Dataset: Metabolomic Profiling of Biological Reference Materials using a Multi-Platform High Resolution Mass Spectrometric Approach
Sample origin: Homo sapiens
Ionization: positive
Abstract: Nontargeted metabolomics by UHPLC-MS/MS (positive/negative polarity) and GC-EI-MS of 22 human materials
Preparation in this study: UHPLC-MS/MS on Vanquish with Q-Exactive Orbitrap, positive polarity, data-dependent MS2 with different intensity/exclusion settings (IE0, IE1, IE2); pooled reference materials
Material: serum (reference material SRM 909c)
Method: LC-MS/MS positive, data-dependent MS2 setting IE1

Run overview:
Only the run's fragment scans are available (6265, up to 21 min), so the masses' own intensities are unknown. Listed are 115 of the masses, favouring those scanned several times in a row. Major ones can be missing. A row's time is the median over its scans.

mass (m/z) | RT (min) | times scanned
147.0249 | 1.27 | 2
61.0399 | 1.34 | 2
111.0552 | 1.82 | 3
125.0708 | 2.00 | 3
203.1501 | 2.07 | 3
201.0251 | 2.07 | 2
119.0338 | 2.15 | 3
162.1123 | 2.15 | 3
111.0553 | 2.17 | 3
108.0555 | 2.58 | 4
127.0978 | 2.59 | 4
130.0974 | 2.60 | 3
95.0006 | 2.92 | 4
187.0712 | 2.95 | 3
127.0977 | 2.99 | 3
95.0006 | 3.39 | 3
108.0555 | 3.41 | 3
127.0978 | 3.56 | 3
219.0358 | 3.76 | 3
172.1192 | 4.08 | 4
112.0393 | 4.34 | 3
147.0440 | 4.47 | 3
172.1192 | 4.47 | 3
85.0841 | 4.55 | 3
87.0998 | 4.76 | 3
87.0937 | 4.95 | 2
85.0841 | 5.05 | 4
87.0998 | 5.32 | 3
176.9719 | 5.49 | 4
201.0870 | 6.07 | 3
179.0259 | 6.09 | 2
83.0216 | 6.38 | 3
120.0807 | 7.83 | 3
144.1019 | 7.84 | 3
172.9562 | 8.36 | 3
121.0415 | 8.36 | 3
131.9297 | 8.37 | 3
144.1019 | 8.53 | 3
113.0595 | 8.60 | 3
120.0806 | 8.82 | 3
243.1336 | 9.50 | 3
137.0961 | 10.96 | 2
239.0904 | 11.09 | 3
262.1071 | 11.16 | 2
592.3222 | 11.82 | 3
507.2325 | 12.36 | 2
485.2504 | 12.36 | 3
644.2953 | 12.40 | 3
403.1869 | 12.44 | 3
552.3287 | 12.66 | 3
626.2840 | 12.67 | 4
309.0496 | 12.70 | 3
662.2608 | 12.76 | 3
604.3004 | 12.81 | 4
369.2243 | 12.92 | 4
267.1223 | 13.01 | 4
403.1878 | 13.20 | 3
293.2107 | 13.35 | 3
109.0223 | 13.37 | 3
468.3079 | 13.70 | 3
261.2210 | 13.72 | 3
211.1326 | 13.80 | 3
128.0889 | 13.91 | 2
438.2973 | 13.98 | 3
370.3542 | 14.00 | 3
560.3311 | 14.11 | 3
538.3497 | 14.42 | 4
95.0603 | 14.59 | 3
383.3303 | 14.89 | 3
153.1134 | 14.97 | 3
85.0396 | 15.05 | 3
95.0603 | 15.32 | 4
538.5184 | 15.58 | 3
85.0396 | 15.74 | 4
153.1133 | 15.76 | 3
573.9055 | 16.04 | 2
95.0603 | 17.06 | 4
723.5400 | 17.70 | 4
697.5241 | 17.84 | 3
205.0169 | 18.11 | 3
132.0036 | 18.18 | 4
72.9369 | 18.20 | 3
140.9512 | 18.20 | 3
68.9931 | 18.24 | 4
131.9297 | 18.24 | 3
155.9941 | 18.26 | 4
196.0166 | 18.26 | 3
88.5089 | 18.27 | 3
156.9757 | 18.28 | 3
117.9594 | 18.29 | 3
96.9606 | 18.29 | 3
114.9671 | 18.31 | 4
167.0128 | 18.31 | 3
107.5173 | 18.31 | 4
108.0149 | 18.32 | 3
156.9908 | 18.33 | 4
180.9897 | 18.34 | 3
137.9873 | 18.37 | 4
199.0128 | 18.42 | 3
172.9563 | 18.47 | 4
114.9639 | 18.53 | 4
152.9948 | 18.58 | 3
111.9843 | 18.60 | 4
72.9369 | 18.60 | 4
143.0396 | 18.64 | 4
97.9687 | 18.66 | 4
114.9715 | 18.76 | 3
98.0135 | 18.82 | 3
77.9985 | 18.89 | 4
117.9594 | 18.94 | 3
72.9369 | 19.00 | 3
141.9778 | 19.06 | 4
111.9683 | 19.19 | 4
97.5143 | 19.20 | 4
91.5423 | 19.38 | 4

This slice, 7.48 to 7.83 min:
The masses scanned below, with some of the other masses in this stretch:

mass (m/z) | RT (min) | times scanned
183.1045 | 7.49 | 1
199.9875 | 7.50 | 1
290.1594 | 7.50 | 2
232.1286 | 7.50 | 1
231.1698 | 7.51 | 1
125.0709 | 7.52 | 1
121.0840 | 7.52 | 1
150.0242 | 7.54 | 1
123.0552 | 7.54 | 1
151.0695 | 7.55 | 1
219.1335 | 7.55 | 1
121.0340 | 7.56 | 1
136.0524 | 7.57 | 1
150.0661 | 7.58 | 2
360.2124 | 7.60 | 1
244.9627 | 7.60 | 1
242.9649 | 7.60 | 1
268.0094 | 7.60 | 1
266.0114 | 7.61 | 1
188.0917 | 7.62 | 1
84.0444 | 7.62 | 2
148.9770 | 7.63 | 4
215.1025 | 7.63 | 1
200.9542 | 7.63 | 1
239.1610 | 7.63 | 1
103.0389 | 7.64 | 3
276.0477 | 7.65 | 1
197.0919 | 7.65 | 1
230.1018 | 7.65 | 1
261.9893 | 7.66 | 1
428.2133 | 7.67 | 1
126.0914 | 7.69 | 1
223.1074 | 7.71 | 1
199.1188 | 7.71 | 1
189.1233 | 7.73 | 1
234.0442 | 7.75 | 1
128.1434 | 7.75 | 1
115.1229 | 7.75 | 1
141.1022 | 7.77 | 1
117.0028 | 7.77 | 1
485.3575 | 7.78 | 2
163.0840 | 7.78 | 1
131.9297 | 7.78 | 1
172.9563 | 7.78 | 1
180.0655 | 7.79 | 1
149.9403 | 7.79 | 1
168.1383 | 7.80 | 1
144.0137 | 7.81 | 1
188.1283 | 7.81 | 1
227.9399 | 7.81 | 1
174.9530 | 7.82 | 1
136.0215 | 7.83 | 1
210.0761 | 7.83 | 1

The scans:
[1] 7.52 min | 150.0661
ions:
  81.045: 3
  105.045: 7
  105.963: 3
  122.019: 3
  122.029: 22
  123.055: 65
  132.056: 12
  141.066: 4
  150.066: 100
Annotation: Likely formula C7H7N3O ([M+H]+, ion C7H8N3O+). (p = 0.71)

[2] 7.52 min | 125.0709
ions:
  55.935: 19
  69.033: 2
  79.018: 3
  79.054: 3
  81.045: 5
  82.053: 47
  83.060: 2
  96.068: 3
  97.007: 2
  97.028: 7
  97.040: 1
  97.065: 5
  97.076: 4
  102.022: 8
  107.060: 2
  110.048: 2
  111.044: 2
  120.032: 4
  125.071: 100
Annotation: Ion formula C6H9N2O+; adduct and structure open. (p = 0.95)

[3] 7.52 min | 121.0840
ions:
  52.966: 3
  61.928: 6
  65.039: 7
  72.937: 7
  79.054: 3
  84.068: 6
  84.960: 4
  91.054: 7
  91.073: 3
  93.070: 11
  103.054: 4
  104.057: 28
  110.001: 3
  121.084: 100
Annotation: Ion formula C8H10N+; adduct and structure open. The selected precursor is its M+1 isotope peak.

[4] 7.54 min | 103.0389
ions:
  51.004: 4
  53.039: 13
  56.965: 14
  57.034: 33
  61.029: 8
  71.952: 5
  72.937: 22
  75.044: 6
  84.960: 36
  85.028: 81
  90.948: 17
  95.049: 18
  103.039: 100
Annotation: Likely formula C4H6O3 ([M+H]+, ion C4H7O3+).

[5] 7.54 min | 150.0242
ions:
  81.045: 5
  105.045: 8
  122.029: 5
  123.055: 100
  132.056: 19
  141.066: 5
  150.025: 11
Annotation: By mass alone: 105.045 C6H5N2+.

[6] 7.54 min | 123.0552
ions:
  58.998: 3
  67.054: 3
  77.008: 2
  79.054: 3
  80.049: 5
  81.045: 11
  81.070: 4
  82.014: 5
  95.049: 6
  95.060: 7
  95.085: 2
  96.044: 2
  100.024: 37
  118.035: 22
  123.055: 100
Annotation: Best ion formula, uncertain: C6H7N2O+.

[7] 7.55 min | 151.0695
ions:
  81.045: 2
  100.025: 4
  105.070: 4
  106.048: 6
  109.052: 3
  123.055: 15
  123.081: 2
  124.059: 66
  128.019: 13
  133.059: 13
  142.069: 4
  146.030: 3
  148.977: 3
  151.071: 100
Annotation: Ion formula C7H8N3O+; adduct and structure open. The selected precursor is its M+1 isotope peak.

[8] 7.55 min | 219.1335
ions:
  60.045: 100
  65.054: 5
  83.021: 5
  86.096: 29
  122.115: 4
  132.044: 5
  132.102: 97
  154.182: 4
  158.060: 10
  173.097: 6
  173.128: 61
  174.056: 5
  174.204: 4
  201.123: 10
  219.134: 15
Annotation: Putatively Serylleucine (C9H18N2O4, [M+H]+): CC(C)CC(NC(=O)C(N)CO)C(=O)O Regioisomers cannot be ruled out by MS2.

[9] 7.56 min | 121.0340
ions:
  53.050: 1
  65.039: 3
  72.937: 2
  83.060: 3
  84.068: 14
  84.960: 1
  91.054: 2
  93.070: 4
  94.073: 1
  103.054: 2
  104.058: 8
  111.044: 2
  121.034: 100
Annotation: No confident match or formula.

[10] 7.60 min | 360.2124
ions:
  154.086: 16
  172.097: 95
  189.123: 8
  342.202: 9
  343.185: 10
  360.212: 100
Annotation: Best ion formula, uncertain: C16H30N3O6+. (p = 0.81)

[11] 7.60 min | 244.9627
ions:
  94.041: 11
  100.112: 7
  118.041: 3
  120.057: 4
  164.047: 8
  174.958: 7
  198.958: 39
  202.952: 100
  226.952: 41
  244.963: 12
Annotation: Reads as inorganic or metal-containing ion. (p = 0.80)

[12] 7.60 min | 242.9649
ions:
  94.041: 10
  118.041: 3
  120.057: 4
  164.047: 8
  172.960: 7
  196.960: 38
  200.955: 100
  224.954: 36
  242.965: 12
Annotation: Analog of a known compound (O=C1CCc2ccc(O)cc2O1); mass difference +77.9105, +Br -H. 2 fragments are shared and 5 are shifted. Likely C9H7BrO3, observed as [M+H]+. Suggests a brominated form. The link is tentative.

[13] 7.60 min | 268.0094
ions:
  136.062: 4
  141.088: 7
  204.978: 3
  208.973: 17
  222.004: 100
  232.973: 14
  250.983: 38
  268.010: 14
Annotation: Ranked ion formulas (unconfirmed): C11H10NO3S2+, score 0.76. Top candidate: [M+H]+ of C11H9NO3S2. Precursor loses NH3 to 250.983, H2O + NH3 to 232.973, CH2O2 to 222.004.

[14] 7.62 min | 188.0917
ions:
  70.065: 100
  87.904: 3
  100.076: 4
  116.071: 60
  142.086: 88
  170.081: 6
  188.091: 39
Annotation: Likely formula C8H13NO4 ([M+H]+, ion C8H14NO4+). (p = 0.98).
Possible structures for C8H13NO4 [M+H]+ (probability): 3-hydroxypropionyl proline, O=C(O)C1CCCN1C(=O)CCO (in silico) (0.12) | not listed (0.88)

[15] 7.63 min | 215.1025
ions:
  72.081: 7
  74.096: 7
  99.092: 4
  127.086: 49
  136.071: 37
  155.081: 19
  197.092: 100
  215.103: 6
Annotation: Likely formula C9H14N2O4 ([M+H]+, ion C9H15N2O4+). (p = 0.95).
Possible structures for C9H14N2O4 [M+H]+ (probability): Cairomycin A, CC(C)C1NC(=O)C(CC(=O)O)NC1=O (0.10) | not listed (0.90)

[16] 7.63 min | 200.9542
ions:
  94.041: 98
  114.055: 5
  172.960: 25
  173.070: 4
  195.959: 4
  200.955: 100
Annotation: Likely formula C7H5BrO2 ([M+H]+, ion C7H6BrO2+). (p = 0.95).
Possible structures for C7H5BrO2 [M+H]+ (probability): 3-bromobenzoic acid, O=C(O)c1cccc(Br)c1 (0.16) | 3-bromo-6-methylcyclohexa-3,5-diene-1,2-dione, CC1=CC=C(Br)C(=O)C1=O (0.08) | 2-bromo-5-hydroxybenzaldehyde, O=Cc1cc(O)ccc1Br (0.07) | 3-bromo-4-methylcyclohexa-3,5-diene-1,2-dione, CC1=C(Br)C(=O)C(=O)C=C1 (0.07) | 4-bromobenzoic acid, O=C(O)c1ccc(Br)cc1 (0.07) | not listed (0.55)

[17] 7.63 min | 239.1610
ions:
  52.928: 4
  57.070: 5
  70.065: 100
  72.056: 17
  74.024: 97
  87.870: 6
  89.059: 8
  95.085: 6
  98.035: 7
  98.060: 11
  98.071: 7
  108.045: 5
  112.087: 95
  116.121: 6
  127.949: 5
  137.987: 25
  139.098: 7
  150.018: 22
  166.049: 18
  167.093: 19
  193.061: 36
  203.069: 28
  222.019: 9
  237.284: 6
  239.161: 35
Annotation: By mass alone: 167.093 C7H11N4O+, 112.087 C5H10N3+, 98.071 C4H8N3+, 89.059 C4H9O2+, 72.056 C2H6N3+.

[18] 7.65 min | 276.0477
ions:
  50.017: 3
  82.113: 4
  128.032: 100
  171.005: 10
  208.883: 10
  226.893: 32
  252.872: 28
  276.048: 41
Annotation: Tentatively 2-[(2S)-2-amino-2-carboxyethoxy]carbonylbenzoic acid, NC(COC(=O)c1ccccc1C(=O)O)C(=O)O (C11H11NO6, [M+Na]+). (p = 0.53) Likely class: Carboxylic acids and derivatives. This ion alone may not settle the call.

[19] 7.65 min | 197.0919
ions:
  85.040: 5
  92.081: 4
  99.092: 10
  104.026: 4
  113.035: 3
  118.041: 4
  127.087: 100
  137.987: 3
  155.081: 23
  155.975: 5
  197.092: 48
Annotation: Elutes with scan 15, and the two masses fit one molecule, C9H14N2O4, as [M+H]+ there and [M+H-H2O]+ here. That would make the ion C9H13N2O3+.

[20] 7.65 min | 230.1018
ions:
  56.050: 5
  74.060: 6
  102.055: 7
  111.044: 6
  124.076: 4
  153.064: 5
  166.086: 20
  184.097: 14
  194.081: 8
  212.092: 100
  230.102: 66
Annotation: Ion formula C10H16NO5+; adduct and structure open. (p = 1.00)

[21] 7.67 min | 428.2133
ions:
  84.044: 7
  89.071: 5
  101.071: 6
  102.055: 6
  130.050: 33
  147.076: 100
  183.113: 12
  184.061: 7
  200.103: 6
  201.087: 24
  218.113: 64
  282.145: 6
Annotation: Likely formula C18H29N5O7 ([M+H]+, ion C18H30N5O7+). (p = 1.00). Likely class: Polypeptides.
Possible structures for C18H29N5O7 [M+H]+ (probability): CC(NC(=O)C(NC(=O)C1CCC(=O)N1)C(C)C)C(=O)NC(CCC(N)=O)C(=O)O (in silico) (0.14) | not listed (0.86)

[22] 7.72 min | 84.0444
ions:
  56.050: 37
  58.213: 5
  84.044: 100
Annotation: Ion formula C4H6NO+; adduct and structure open. May be an in-source fragment. (p = 0.98)

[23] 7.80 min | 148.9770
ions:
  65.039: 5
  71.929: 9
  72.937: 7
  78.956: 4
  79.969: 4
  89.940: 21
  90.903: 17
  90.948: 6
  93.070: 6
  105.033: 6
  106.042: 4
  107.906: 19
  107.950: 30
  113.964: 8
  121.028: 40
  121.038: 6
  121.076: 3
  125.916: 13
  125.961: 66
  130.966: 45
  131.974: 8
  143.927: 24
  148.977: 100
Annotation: Probably not a sample metabolite as such: iron adduct ion, FeC2H7NO3+. (p = 0.97)

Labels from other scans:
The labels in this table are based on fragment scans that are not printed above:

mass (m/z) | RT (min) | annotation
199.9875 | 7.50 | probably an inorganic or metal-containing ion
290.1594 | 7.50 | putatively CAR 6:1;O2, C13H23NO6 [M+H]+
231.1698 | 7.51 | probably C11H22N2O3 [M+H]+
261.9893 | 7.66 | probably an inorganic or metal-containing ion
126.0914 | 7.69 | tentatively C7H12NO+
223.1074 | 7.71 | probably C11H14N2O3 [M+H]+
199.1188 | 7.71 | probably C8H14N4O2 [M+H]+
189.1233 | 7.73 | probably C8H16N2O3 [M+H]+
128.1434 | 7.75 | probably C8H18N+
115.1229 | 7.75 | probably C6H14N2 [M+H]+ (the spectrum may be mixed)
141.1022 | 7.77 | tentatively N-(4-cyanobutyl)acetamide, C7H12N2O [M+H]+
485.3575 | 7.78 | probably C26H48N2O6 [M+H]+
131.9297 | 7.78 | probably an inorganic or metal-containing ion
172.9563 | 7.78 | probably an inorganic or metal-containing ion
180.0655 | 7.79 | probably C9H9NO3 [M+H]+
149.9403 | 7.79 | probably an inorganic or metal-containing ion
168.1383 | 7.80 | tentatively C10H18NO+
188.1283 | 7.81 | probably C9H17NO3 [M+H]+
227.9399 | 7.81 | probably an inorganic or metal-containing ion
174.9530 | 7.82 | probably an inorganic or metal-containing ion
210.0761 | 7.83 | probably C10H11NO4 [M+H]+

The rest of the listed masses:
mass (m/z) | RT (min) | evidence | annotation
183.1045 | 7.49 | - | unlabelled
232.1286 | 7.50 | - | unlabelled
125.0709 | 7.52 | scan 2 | C6H9N2O+
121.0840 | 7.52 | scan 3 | perhaps an isotope peak of C8H10N+
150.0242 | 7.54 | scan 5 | unlabelled
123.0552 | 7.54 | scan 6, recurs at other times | tentatively C6H7N2O+ (perhaps background, or a peak's tail)
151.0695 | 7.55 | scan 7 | perhaps an isotope peak of C7H8N3O+
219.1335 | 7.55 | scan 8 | putatively Serylleucine or an isomer, C9H18N2O4 [M+H]+
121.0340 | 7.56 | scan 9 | unlabelled
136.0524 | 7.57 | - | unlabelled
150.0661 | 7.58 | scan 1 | probably C7H7N3O [M+H]+
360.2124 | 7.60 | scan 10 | tentatively C16H30N3O6+
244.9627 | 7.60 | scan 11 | probably an inorganic or metal-containing ion
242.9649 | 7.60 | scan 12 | probably C9H7BrO3 [M+H]+
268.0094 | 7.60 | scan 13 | unlabelled
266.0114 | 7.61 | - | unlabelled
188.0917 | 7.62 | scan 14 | probably C8H13NO4 [M+H]+
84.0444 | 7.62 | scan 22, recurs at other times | probably C4H6NO+ (perhaps background, or a peak's tail)
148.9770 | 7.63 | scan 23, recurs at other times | probably an iron adduct ion (perhaps background, or a peak's tail)
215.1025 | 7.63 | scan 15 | probably C9H14N2O4 [M+H]+
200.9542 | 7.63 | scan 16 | probably C7H5BrO2 [M+H]+
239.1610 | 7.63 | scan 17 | unlabelled
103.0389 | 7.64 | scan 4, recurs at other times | probably C4H6O3 [M+H]+ (perhaps background, or a peak's tail)
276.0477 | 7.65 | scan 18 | tentatively 2-[(2S)-2-amino-2-carboxyethoxy]carbonylbenzoic acid, C11H11NO6 [M+Na]+
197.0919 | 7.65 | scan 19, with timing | probably [M+H-H2O]+ of the molecule that gives 215.1025 (C9H14N2O4)
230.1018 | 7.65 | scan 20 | C10H16NO5+
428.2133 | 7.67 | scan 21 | probably C18H29N5O7 [M+H]+
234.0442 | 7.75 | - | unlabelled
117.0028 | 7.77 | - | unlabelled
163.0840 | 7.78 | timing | probably [M+Na]+ of the molecule that gives 141.1022 (tentatively N-(4-cyanobutyl)acetamide)
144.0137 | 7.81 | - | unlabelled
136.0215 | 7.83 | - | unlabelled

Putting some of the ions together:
- At 7.63 min, 2 masses probably come from one molecule, C9H14N2O4: 215.1025 [M+H]+ and 197.0919 [M+H-H2O]+.
- At 7.77 min, 2 masses probably come from one molecule, tentatively N-(4-cyanobutyl)acetamide (C7H12N2O): 141.1022 [M+H]+ and 163.0840 [M+Na]+.